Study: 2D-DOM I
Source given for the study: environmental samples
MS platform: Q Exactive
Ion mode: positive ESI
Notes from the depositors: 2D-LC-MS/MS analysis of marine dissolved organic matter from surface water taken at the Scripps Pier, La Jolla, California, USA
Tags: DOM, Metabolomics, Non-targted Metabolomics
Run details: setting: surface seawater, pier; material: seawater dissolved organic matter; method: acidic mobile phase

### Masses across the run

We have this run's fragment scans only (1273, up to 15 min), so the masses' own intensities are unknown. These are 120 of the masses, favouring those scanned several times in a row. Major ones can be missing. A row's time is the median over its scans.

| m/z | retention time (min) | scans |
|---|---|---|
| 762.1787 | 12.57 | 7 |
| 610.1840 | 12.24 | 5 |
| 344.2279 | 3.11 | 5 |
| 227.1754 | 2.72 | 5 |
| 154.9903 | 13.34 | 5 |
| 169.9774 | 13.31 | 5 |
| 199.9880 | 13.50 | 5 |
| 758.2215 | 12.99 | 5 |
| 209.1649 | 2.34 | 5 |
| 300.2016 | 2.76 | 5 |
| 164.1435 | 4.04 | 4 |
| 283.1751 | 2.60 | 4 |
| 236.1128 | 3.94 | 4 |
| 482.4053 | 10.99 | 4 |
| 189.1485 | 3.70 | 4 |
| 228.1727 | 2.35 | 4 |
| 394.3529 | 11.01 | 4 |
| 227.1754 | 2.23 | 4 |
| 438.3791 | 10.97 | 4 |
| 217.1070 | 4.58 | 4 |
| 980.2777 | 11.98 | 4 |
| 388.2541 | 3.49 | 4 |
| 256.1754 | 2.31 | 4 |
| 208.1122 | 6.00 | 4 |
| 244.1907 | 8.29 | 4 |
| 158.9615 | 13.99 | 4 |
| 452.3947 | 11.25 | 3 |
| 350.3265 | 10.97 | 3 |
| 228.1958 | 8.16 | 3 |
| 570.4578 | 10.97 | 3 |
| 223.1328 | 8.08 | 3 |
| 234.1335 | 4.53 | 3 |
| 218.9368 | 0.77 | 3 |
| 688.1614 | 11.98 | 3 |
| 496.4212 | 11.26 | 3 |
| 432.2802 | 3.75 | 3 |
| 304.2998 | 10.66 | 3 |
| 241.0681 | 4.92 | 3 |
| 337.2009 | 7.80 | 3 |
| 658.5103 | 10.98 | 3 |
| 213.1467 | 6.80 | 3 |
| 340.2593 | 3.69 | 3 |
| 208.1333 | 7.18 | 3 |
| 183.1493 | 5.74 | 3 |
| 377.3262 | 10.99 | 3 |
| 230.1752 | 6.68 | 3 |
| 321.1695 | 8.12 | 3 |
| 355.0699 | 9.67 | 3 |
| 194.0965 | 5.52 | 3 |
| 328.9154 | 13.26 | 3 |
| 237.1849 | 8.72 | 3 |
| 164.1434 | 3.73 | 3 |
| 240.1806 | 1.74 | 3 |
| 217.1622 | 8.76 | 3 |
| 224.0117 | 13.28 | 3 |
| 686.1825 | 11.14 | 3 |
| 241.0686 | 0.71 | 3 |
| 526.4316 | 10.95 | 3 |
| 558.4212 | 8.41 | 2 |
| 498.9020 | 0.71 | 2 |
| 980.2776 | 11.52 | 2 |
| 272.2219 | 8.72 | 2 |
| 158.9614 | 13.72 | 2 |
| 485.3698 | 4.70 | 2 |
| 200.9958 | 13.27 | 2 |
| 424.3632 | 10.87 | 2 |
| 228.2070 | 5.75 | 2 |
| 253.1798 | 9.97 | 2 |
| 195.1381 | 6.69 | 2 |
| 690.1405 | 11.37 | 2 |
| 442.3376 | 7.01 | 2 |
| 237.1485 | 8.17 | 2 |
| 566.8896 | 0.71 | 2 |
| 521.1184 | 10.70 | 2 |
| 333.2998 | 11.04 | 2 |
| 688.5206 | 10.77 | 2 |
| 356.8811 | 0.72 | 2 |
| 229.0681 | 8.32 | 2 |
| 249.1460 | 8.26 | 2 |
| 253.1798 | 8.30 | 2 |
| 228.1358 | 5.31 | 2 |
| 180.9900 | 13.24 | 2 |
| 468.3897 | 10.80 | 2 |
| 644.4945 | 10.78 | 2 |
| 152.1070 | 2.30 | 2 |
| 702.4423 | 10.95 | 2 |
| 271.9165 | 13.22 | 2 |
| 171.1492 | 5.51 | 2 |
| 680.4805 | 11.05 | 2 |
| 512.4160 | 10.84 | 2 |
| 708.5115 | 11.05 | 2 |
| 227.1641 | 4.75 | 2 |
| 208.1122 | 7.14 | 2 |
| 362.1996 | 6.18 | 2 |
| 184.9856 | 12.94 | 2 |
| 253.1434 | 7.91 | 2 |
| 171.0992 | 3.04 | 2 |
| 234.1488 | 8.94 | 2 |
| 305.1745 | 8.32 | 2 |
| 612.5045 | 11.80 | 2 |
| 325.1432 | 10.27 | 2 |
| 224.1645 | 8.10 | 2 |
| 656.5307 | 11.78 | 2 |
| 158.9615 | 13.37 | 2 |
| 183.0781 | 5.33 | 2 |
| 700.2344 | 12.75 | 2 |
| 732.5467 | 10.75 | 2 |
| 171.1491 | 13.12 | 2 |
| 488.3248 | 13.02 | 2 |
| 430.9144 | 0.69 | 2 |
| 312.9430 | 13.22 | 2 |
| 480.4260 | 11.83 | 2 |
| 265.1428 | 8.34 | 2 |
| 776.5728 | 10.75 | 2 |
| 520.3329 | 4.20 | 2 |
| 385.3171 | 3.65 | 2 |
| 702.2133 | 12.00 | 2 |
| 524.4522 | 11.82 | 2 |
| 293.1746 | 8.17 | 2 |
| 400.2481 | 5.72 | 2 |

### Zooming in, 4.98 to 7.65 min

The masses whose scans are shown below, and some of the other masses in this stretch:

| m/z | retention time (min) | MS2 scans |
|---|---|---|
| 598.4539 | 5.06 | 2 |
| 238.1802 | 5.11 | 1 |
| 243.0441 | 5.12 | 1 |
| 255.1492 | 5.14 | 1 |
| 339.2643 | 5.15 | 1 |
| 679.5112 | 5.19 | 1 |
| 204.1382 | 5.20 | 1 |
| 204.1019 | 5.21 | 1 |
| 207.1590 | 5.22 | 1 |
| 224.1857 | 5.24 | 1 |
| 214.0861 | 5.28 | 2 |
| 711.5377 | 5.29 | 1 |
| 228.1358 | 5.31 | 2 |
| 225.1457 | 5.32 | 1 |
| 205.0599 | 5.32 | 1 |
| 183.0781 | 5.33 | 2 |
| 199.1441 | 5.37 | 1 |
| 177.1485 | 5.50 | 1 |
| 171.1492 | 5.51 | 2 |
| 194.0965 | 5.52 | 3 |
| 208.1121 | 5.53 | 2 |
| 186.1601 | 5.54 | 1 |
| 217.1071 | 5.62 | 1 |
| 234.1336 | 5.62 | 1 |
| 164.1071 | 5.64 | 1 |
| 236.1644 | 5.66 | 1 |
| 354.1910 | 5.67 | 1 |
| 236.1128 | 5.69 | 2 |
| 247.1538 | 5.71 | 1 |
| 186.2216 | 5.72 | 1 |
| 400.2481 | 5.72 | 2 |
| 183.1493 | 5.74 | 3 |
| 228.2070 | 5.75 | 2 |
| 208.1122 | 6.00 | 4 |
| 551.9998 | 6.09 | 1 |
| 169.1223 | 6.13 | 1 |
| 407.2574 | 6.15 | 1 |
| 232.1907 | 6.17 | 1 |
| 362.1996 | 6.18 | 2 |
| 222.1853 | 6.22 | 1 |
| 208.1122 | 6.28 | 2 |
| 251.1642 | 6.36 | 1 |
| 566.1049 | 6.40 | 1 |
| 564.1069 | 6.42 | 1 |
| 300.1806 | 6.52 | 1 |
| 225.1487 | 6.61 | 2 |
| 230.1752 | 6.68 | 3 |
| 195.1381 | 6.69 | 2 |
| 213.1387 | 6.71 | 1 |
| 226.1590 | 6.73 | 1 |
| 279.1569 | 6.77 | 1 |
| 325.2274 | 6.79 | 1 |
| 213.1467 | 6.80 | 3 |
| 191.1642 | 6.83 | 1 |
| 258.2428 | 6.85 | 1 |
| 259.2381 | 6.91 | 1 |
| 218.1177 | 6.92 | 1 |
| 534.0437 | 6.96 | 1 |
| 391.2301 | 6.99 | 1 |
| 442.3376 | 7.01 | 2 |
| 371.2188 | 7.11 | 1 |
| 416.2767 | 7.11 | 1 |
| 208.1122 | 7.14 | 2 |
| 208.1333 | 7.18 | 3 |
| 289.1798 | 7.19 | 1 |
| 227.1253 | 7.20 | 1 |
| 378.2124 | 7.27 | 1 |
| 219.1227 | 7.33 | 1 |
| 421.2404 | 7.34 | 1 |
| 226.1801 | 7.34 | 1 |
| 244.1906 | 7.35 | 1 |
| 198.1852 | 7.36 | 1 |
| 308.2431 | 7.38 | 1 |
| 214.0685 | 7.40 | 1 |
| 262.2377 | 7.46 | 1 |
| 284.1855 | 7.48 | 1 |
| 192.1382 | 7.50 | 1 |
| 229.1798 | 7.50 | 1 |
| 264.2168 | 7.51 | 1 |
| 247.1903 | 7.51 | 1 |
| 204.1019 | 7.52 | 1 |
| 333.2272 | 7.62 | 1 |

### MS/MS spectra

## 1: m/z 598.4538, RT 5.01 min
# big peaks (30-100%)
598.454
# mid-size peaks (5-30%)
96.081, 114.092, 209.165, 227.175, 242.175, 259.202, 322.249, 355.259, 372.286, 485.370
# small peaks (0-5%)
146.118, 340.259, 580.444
C31H60N5O6+; most likely C31H59N5O6 as [M+H]+. No structure assigned. (p = 0.99).
Possible structures for C31H59N5O6 [M+H]+ (probability):
COC(=O)CCCCCNC(=O)CCCCCNC(=O)CCCCCNC(=O)CCCCCNC(=O)CCCCCN (in silico), p=0.18
other, p=0.82
Peaks:
96.081 C6H10N+
114.092 C6H12NO+
146.118 C7H16NO2+
209.165 C12H21N2O+
227.175 C12H23N2O2+
242.175 C13H24NO3+
259.202 C13H27N2O3+
322.249 C18H32N3O2+
340.259 C18H34N3O3+
355.259 C17H33N5O3+•
372.286 C19H38N3O4+
485.370 C25H49N4O5+ (C6H11NO lost)
580.444 C31H58N5O5+ (H2O lost)
598.454 precursor

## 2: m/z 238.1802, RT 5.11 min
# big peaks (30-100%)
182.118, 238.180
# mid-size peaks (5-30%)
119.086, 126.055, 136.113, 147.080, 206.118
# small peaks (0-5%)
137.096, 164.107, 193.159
C14H24NO2+; most likely C14H23NO2 as [M+H]+. No structure assigned. (p = 0.92).
Peaks:
119.086 C9H11+ (C5H13NO2 lost)
126.055 C6H8NO2+ (C8H16 lost)
136.113 C9H14N+ (C5H10O2 lost)
182.118 C10H16NO2+ (C4H8 lost)
238.180 precursor

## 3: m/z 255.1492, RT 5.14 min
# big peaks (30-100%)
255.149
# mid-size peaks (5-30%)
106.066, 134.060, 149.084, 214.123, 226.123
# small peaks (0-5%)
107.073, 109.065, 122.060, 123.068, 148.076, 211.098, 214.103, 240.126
Composition C16H19N2O+; not identified further. (p = 1.00).
Peaks:
106.066 C7H8N+ (C9H11NO lost)
107.073 C7H9N+•
109.065 C7H9O+ (C9H10N2 lost)
122.060 C7H8NO+ (C9H11N lost)
134.060 C8H8NO+ (C8H11N lost)
148.076 C9H10NO+ (C7H9N lost)
149.084 C9H11NO+•
214.123 C14H16NO+ (C2H3N lost)
226.123 C15H16NO+ (CH3N lost)
255.149 precursor

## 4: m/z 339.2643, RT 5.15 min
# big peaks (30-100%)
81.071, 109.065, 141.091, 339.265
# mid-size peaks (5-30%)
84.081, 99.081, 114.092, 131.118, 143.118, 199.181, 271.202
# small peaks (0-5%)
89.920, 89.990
C19H35N2O3+; most likely C19H34N2O3 as [M+H]+. No structure assigned. (p = 0.85).
Peaks:
81.071 C6H9+
84.081 C5H10N+
99.081 C6H11O+
109.065 C7H9O+
114.092 C6H12NO+
131.118 C6H15N2O+
141.091 C8H13O2+ (C11H22N2O lost)
143.118 C7H15N2O+ (C12H20O2 lost)
199.181 C11H23N2O+ (C8H12O2 lost)
271.202 C14H27N2O3+ (C5H8 lost)
339.265 precursor

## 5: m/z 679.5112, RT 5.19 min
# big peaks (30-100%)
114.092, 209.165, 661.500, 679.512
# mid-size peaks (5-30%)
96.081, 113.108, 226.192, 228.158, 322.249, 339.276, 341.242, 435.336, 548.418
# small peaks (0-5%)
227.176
Composition C36H67N6O6+; not identified further. (p = 0.90).
Peaks:
96.081 C6H10N+
113.108 C6H13N2+
114.092 C6H12NO+
209.165 C12H21N2O+
226.192 C12H24N3O+
227.176 C12H23N2O2+
339.276 C18H35N4O2+
435.336 C26H45NO4+•
548.418 C30H54N5O4+ (C6H13NO2 lost)
679.512 precursor

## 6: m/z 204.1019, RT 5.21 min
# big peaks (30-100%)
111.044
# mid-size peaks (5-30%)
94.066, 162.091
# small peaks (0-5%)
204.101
C12H14NO2+; most likely C12H13NO2 as [M+H]+. No structure assigned. (p = 0.89).
Peaks:
94.066 C6H8N+ (C6H6O2 lost)
111.044 C6H7O2+ (C6H7N lost)
162.091 C10H12NO+ (C2H2O lost)
204.101 precursor

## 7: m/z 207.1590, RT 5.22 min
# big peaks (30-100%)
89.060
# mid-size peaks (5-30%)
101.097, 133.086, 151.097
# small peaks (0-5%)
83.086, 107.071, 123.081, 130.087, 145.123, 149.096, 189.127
Composition C10H23O4+; not identified further. (p = 1.00). Likely class: Organooxygen compounds.
Peaks:
83.086 C6H11+
89.060 C4H9O2+ (C6H14O2 lost)
101.097 C6H13O+ (C4H10O3 lost)
133.086 C6H13O3+ (C4H10O lost)
151.097 C6H15O4+ (C4H8 lost)

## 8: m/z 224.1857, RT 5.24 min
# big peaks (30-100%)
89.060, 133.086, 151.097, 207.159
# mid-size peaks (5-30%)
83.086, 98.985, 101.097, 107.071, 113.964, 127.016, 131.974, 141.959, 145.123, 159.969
Triethylene glycol monobutyl ether, CCCCOCCOCCOCCO; C10H22O4, [M+NH4]+. No standard was run. (p = 0.98).
Possible structures for C10H22O4 [M+NH4]+ (probability):
Triethylene glycol monobutyl ether, CCCCOCCOCCOCCO, p=0.98
other, p=0.02
Peaks:
83.086 C6H11+
89.060 C4H9O2+ (piece *CCOCCO)
101.097 C6H13O+ (piece *CCOCCCC)
107.071 C4H11O3+ (piece *OCCOCCO)
145.123 C8H17O2+ (piece *CCOCCOCCCC)
151.097 C6H15O4+ (piece *OCCOCCOCCO)
207.159 C10H23O4+ (NH3 lost)

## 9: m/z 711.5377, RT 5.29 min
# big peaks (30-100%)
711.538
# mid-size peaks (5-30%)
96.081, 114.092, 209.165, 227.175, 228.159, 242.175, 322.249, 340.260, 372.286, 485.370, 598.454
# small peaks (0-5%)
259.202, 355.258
C37H71N6O7+; most likely C37H70N6O7 as [M+H]+. No structure assigned. (p = 0.77).
Possible structures for C37H70N6O7 [M+H]+ (probability):
COC(=O)CCCCCNC(=O)CCCCCNC(=O)CCCCCNC(=O)CCCCCNC(=O)CCCCCNC(=O)CCCCCN (in silico), p=0.17
other, p=0.83
Peaks:
96.081 C6H10N+
114.092 C6H12NO+
209.165 C12H21N2O+
227.175 C12H23N2O2+
228.159 C12H22NO3+
242.175 C13H24NO3+
259.202 C13H27N2O3+
322.249 C18H32N3O2+
340.260 C18H34N3O3+
355.258 C17H33N5O3+•
372.286 C19H38N3O4+
485.370 C25H49N4O5+
598.454 C31H60N5O6+ (C6H11NO lost)
711.538 precursor

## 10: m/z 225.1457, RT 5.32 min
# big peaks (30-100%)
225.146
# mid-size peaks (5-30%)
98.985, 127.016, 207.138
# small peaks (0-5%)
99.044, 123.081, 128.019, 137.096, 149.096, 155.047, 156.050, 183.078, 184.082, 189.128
By mass alone: 149.096 C10H13O+.

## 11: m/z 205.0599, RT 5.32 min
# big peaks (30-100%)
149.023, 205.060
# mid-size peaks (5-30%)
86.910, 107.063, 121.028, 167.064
Composition C6H15NaO4P+; not identified further. This ion alone may not settle the call.

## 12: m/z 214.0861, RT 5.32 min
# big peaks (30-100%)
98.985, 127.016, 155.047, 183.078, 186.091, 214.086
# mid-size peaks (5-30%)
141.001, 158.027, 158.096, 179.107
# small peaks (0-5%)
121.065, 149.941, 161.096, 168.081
Composition C13H12NO2+; not identified further. A better scan would help confirm this.

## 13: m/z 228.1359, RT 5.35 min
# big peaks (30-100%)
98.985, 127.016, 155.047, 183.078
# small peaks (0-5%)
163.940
C8H23NO4P+; most likely C8H19O4P as [M+NH4]+. No structure assigned. (p = 0.97). Likely class: Organic phosphoric acids and derivatives.
Possible structures for C8H19O4P [M+NH4]+ (probability):
butyl diethyl phosphate, CCCCOP(=O)(OCC)OCC, p=0.40
diethyl 2-methylpropyl phosphate, CCOP(=O)(OCC)OCC(C)C, p=0.03
other, p=0.57
Peaks:
98.985 H4O4P+ (C8H19N lost)
127.016 C2H8O4P+ (C6H15N lost)
155.047 C4H12O4P+ (C4H11N lost)
183.078 C6H16O4P+ (C2H7N lost)

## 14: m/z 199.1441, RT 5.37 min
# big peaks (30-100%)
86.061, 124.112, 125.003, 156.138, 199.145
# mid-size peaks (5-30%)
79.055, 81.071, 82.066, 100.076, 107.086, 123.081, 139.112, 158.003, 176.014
C10H19N2O2+; most likely C10H18N2O2 as [M+H]+. No structure assigned. (p = 0.79).
Peaks:
79.055 C6H7+ (C4H12N2O2 lost)
81.071 C6H9+ (C4H10N2O2 lost)
82.066 C5H8N+ (C5H11NO2 lost)
86.061 C4H8NO+ (C6H11NO lost)
100.076 C5H10NO+ (C5H9NO lost)
107.086 C8H11+ (C2H8N2O2 lost)
123.081 C8H11O+ (C2H8N2O lost)
124.112 C8H14N+ (C2H5NO2 lost)
139.112 C9H15O+ (CH4N2O lost)
156.138 C9H18NO+ (HNCO lost)
199.145 precursor

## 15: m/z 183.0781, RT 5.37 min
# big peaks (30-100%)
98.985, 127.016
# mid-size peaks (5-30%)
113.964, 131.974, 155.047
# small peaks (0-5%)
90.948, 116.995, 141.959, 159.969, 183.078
Likely Triethyl phosphate, CCOP(=O)(OCC)OCC or a close isomer (C6H15O4P, [M+H]+). (p = 0.84). Likely class: Organic phosphoric acids and derivatives.
Possible structures for C6H15O4P [M+H]+ (probability):
Triethyl phosphate, CCOP(=O)(OCC)OCC, p=0.49
other, p=0.51
Peaks:
98.985 H4O4P+ (C6H12 lost)
127.016 C2H8O4P+ (C4H8 lost)
155.047 C4H12O4P+ (C2H4 lost)
183.078 precursor

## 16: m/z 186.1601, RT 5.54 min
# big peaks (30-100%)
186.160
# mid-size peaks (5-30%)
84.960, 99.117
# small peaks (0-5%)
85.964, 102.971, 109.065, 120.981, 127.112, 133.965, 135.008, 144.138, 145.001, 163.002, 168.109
Candidate ion formulas, none certain: C9H20N3O+ 0.13. By mass alone: 144.138 C8H18NO+, 127.112 C8H15O+, 99.117 C7H15+.

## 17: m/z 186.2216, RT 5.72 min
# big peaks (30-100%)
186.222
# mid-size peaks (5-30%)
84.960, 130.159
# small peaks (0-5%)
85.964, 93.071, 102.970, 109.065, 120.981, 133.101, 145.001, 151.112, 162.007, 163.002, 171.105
Composition C12H28N+; not identified further.

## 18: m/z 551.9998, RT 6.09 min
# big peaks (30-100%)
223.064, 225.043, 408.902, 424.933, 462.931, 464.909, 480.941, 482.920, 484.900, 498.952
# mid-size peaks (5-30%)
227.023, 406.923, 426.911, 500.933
Reads as inorganic or metal-containing ion. (p = 0.65)

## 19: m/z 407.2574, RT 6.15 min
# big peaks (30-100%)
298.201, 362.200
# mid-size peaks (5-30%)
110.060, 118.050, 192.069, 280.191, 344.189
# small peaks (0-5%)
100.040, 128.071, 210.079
Candidate ion formulas, none certain: C19H39N2O5S+ 0.19. Neutral losses: C2H7N to 362.200. By mass alone: 118.050 C4H8NO3+, 110.060 C6H8NO+.

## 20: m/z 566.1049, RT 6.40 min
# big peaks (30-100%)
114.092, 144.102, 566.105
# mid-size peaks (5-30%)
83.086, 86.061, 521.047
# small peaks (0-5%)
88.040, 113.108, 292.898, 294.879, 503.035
By mass alone: 144.102 C7H14NO2+, 114.092 C6H12NO+, 86.061 C4H8NO+, 83.086 C6H11+.

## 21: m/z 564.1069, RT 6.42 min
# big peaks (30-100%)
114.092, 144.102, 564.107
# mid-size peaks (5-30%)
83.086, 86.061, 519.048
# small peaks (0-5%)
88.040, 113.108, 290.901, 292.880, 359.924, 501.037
By mass alone: 144.102 C7H14NO2+, 114.092 C6H12NO+, 86.061 C4H8NO+, 83.086 C6H11+.

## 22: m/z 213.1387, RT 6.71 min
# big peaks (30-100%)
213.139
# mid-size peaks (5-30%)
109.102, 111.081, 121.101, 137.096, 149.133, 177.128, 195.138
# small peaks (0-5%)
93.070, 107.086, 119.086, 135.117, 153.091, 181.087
By mass alone: 149.133 C11H17+, 135.117 C10H15+, 119.086 C9H11+, 107.086 C8H11+, 93.070 C7H9+.

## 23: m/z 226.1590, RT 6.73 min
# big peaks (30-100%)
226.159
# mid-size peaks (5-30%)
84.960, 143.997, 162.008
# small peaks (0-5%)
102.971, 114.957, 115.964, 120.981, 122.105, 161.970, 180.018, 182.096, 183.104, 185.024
Best ion formula, uncertain: C16H20N+. The call may need more than this one scan.

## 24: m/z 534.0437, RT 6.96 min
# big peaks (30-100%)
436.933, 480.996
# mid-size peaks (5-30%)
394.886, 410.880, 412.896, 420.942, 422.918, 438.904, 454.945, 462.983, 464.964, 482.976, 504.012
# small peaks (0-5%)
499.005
Reads as inorganic or metal-containing ion. (p = 0.80)

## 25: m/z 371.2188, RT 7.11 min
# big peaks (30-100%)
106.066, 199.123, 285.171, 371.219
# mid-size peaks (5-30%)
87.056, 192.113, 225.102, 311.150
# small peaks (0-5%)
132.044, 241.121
Tentatively CN(C)NC(=O)Nc1ccc(Cc2ccc(NC(=O)NN(C)C)cc2)cc1 (C19H26N6O2, [M+H]+). (p = 0.54). Likely class: Benzene and substituted derivatives.
Possible structures for C19H26N6O2 [M+H]+ (probability):
CN(C)NC(=O)Nc1ccc(Cc2ccc(NC(=O)NN(C)C)cc2)cc1, p=0.54
CN(C)NC(=O)Nc1ccccc1Cc1ccccc1NC(=O)NN(C)C, p=0.05
other, p=0.41
Peaks:
87.056 C3H7N2O+
106.066 C7H8N+
132.044 C8H6NO+
192.113 C10H14N3O+ (C9H13N3O lost)
199.123 C13H15N2+ (C6H12N4O2 lost)
225.102 C14H13N2O+ (C5H14N4O lost)
241.121 C12H13N6+ (C7H14O2 lost)
285.171 C16H21N4O+ (C3H6N2O lost)
311.150 C17H19N4O2+ (C2H8N2 lost)
371.219 precursor

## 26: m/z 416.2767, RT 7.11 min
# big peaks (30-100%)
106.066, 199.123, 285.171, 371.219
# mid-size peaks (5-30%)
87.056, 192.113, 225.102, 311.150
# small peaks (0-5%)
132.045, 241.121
Neutral losses: C2H7N to 371.219. By mass alone: 106.066 C7H8N+, 87.056 C3H7N2O+.

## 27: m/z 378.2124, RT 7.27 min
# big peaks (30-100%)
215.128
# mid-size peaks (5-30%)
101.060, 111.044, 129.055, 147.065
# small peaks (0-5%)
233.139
C17H32NO8+; most likely C17H28O8 as [M+NH4]+. No structure assigned. (p = 0.98). Likely class: Carboxylic acids and derivatives.
Peaks:
101.060 C5H9O2+
111.044 C6H7O2+
129.055 C6H9O3+
147.065 C6H11O4+
215.128 C11H19O4+ (C6H13NO4 lost)

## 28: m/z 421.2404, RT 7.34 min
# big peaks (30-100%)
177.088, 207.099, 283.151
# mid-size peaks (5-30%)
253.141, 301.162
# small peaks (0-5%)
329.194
[M+H]+ of C16H32N6O7, probably COCOCN(COC)c1nc(N(COC)COC)nc(N(COC)COC)n1. (p = 0.76). Likely class: Organonitrogen compounds.
Possible structures for C16H32N6O7 [M+H]+ (probability):
COCOCN(COC)c1nc(N(COC)COC)nc(N(COC)COC)n1, p=0.76
other, p=0.24
Peaks:
177.088 C7H9N6+
253.141 C9H21N2O6+ (C7H12N4O lost)
283.151 C10H23N2O7+ (C6H10N4 lost)
301.162 C11H21N6O4+ (C5H12O3 lost)
329.194 C13H25N6O4+ (C3H8O3 lost)

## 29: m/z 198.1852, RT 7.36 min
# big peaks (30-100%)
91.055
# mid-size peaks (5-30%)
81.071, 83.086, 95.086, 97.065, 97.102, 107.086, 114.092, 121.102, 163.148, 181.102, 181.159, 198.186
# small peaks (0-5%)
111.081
Composition C12H24NO+; not identified further. A better scan would help confirm this. (p = 0.98).
Peaks:
81.071 C6H9+ (C6H15NO lost)
83.086 C6H11+ (C6H13NO lost)
91.055 C7H7+
95.086 C7H11+ (C5H13NO lost)
97.065 C6H9O+ (C6H15N lost)
97.102 C7H13+ (C5H11NO lost)
107.086 C8H11+
111.081 C7H11O+ (C5H13N lost)
114.092 C6H12NO+ (C6H12 lost)
121.102 C9H13+
163.148 C12H19+ (H2O + NH3 lost)
181.159 C12H21O+ (NH3 lost)
198.186 precursor

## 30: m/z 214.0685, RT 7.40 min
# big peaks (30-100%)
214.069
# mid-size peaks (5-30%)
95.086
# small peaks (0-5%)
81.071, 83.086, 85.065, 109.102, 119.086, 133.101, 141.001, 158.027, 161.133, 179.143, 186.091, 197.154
By mass alone: 85.065 C5H9O+.

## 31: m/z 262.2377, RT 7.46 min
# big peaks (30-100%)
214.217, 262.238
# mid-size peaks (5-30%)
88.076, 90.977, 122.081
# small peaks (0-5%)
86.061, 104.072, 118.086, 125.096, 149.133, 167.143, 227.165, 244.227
Best ion formula, uncertain: C14H32NO3+. (p = 0.69).
Peaks:
88.076 C4H10NO+ (C10H22O2 lost)
118.086 C5H12NO2+ (C9H20O lost)
122.081 C4H12NO3+ (C10H20 lost)
149.133 C11H17+
167.143 C11H19O+
214.217 C13H28NO+ (CH4O2 lost)
262.238 precursor

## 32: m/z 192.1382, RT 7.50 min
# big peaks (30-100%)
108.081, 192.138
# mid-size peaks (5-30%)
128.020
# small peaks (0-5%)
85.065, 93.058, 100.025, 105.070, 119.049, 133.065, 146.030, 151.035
C12H18NO+; most likely C12H17NO as [M+H]+. No structure assigned. (p = 0.99).
Possible structures for C12H17NO [M+H]+ (probability):
N-(4-methylphenyl)pentanamide, CCCCC(=O)Nc1ccc(C)cc1, p=0.22
3-methyl-N-(4-methylphenyl)butanamide, Cc1ccc(NC(=O)CC(C)C)cc1, p=0.15
other, p=0.63
Peaks:
108.081 C7H10N+ (C5H8O lost)
119.049 C8H7O+ (C4H11N lost)
192.138 precursor

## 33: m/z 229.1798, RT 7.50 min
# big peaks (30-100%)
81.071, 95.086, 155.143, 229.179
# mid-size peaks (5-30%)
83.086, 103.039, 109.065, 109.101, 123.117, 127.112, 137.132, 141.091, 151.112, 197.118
By mass alone: 155.143 C10H19O+, 141.091 C8H13O2+, 137.132 C10H17+, 127.112 C8H15O+, 123.117 C9H15+, 109.101 C8H13+, 103.039 C4H7O3+, 95.086 C7H11+.

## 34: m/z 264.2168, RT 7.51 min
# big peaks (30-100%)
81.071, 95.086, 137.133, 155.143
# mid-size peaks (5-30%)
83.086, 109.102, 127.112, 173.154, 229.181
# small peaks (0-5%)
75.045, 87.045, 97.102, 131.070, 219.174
C13H30NO4+; most likely C13H26O4 as [M+NH4]+. No structure assigned. (p = 0.98).
Peaks:
81.071 C6H9+
83.086 C6H11+
95.086 C7H11+
109.102 C8H13+
127.112 C8H15O+
131.070 C6H11O3+
137.133 C10H17+
155.143 C10H19O+
173.154 C10H21O2+ (C3H9NO2 lost)
229.181 C13H25O3+ (H2O + NH3 lost)

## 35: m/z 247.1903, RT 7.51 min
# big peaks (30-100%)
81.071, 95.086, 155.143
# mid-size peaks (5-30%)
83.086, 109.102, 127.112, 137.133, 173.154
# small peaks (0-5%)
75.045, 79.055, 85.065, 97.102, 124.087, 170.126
Elutes with scan 34, and together they fit one molecule, C13H26O4, as [M+NH4]+ there and [M+H]+ here. So this ion is probably C13H27O4+.
Peaks:
81.071 C6H9+
83.086 C6H11+ (C7H16O4 lost)
95.086 C7H11+
109.102 C8H13+
127.112 C8H15O+ (C5H12O3 lost)
137.133 C10H17+
155.143 C10H19O+ (C3H8O3 lost)
173.154 C10H21O2+ (C3H6O2 lost)

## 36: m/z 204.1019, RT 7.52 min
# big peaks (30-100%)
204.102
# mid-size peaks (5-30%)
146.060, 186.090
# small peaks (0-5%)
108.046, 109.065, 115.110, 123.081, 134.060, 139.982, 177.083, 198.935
Composition C12H14NO2+; not identified further. This ion alone may not settle the call. (p = 0.94).
Peaks:
109.065 C7H9O+ (C5H5NO lost)
123.081 C8H11O+ (C4H3NO lost)
134.060 C8H8NO+ (C4H6O lost)
146.060 C9H8NO+ (C3H6O lost)
204.102 precursor

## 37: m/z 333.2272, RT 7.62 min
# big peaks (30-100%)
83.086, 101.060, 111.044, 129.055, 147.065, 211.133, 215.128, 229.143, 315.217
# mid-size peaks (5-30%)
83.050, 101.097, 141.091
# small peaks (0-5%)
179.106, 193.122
C17H33O6+; most likely C17H32O6 as [M+H]+. No structure assigned. (p = 0.99). Likely class: Fatty Acyls.
Peaks:
83.050 C5H7O+
83.086 C6H11+
101.060 C5H9O2+
101.097 C6H13O+
111.044 C6H7O2+
129.055 C6H9O3+
141.091 C8H13O2+ (C9H20O4 lost)
147.065 C6H11O4+ (C11H22O2 lost)
179.106 C11H15O2+
215.128 C11H19O4+ (C6H14O2 lost)
229.143 C12H21O4+ (C5H12O2 lost)
315.217 C17H31O5+ (H2O lost)

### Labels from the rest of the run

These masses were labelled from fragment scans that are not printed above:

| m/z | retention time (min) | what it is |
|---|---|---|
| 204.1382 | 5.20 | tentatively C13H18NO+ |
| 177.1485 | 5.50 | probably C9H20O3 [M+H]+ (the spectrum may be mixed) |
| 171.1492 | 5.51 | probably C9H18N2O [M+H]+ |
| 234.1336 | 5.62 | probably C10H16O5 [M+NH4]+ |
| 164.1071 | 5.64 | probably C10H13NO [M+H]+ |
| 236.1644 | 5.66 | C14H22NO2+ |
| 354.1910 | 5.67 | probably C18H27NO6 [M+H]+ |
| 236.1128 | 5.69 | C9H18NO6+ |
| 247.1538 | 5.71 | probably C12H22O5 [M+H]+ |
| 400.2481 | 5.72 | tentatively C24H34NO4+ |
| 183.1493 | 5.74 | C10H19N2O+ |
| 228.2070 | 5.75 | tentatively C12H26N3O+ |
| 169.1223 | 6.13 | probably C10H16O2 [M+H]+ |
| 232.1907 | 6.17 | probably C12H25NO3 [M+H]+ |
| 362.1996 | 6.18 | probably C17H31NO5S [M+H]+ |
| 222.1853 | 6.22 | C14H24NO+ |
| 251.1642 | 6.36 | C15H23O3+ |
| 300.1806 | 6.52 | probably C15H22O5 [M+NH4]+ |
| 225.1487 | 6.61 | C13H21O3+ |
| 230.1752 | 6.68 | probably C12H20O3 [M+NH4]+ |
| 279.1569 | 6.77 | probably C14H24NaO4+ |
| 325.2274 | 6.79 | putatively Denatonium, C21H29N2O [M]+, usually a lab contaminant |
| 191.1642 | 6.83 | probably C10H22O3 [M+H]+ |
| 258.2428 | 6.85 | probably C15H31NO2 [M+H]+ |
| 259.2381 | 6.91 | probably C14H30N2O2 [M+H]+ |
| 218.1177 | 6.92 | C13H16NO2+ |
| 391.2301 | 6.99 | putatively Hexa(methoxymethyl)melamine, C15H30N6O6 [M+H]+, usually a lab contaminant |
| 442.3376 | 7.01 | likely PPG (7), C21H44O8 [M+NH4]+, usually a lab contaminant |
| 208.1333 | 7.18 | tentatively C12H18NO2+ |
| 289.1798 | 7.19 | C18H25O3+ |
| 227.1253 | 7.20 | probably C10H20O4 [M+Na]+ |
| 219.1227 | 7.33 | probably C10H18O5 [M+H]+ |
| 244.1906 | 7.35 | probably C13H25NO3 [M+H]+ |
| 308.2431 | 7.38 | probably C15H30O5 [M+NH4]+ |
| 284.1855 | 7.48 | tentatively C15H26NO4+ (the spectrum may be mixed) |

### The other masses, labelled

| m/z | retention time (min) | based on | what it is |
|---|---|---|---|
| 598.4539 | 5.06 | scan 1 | probably C31H59N5O6 [M+H]+ |
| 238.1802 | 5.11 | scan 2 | probably C14H23NO2 [M+H]+ |
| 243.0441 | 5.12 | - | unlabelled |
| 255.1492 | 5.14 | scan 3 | C16H19N2O+ |
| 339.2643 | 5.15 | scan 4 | probably C19H34N2O3 [M+H]+ |
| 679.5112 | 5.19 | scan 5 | C36H67N6O6+ |
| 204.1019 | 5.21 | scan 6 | probably C12H13NO2 [M+H]+ |
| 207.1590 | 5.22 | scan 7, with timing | probably [M+H]+ of the molecule that gives 224.1857 (Triethylene glycol monobutyl ether), usually a lab contaminant |
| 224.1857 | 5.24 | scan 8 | Triethylene glycol monobutyl ether, C10H22O4 [M+NH4]+, usually a lab contaminant |
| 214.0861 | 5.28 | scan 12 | probably C13H12NO2+ |
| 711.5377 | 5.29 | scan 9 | probably C37H70N6O7 [M+H]+ |
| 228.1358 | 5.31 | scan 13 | probably C8H19O4P [M+NH4]+ |
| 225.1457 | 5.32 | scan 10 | unlabelled |
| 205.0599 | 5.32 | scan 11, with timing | probably [M+Na]+ of the molecule that gives 183.0781 (likely Triethyl phosphate or an isomer), usually a lab contaminant |
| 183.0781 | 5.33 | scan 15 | likely Triethyl phosphate or an isomer, C6H15O4P [M+H]+, usually a lab contaminant |
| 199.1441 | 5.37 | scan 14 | probably C10H18N2O2 [M+H]+ |
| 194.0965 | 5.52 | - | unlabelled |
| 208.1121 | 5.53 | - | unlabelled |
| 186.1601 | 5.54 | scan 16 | unlabelled |
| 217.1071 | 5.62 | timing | probably [M+H]+ of the molecule that gives 234.1336 (C10H16O5) |
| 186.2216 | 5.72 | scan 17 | probably C12H28N+ |
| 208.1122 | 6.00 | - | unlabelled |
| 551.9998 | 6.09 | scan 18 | probably an inorganic or metal-containing ion |
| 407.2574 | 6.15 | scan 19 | unlabelled |
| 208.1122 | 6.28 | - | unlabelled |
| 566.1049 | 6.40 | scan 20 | unlabelled |
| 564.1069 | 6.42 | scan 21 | unlabelled |
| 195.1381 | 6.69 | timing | probably [M+H-H2O]+ of the molecule that gives 230.1752 (C12H20O3) |
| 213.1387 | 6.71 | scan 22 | unlabelled |
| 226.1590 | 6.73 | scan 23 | tentatively C16H20N+ |
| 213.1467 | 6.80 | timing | probably [M+Na]+ of the molecule that gives 191.1642 (C10H22O3) |
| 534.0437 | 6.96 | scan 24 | probably an inorganic or metal-containing ion |
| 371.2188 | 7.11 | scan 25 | tentatively CN(C)NC(=O)Nc1ccc(Cc2ccc(NC(=O)NN(C)C)cc2)cc1, C19H26N6O2 [M+H]+ |
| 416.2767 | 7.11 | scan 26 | unlabelled |
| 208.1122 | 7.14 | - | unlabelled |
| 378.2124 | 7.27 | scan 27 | probably C17H28O8 [M+NH4]+ |
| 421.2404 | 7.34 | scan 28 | likely COCOCN(COC)c1nc(N(COC)COC)nc(N(COC)COC)n1, C16H32N6O7 [M+H]+, usually a lab contaminant |
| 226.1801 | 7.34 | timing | probably [M+H-H2O]+ of the molecule that gives 244.1906 (C13H25NO3) |
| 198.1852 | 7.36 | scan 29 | probably C12H24NO+ |
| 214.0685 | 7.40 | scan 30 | unlabelled |
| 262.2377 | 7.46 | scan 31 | tentatively C14H32NO3+ |
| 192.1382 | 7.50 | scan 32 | probably C12H17NO [M+H]+ |
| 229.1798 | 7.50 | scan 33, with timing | probably [M+H-H2O]+ of the molecule that gives 247.1903 (C13H26O4) |
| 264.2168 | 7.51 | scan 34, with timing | probably [M+NH4]+ of the molecule that gives 247.1903 (C13H26O4) |
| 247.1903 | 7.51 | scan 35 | probably C13H26O4 [M+H]+ |
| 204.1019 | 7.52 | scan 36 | probably C12H14NO2+ |
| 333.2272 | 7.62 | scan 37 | probably C17H32O6 [M+H]+ |

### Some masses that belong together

- At 5.24 min, 2 masses probably come from one molecule, Triethylene glycol monobutyl ether (C10H22O4), usually a lab contaminant: 224.1857 [M+NH4]+ and 207.1590 [M+H]+.
- At 5.33 min, 2 masses probably come from one molecule, likely Triethyl phosphate or an isomer (C6H15O4P), usually a lab contaminant: 183.0781 [M+H]+ and 205.0599 [M+Na]+.
- At 5.62 min, 2 masses probably come from one molecule, C10H16O5: 234.1336 [M+NH4]+ and 217.1071 [M+H]+.
- At 6.68 min, 2 masses probably come from one molecule, C12H20O3: 230.1752 [M+NH4]+ and 195.1381 [M+H-H2O]+.
- At 6.83 min, 2 masses probably come from one molecule, C10H22O3: 191.1642 [M+H]+ and 213.1467 [M+Na]+.
- At 7.35 min, 2 masses probably come from one molecule, C13H25NO3: 244.1906 [M+H]+ and 226.1801 [M+H-H2O]+.
- At 7.51 min, 3 masses probably come from one molecule, C13H26O4: 247.1903 [M+H]+, 264.2168 [M+NH4]+ and 229.1798 [M+H-H2O]+.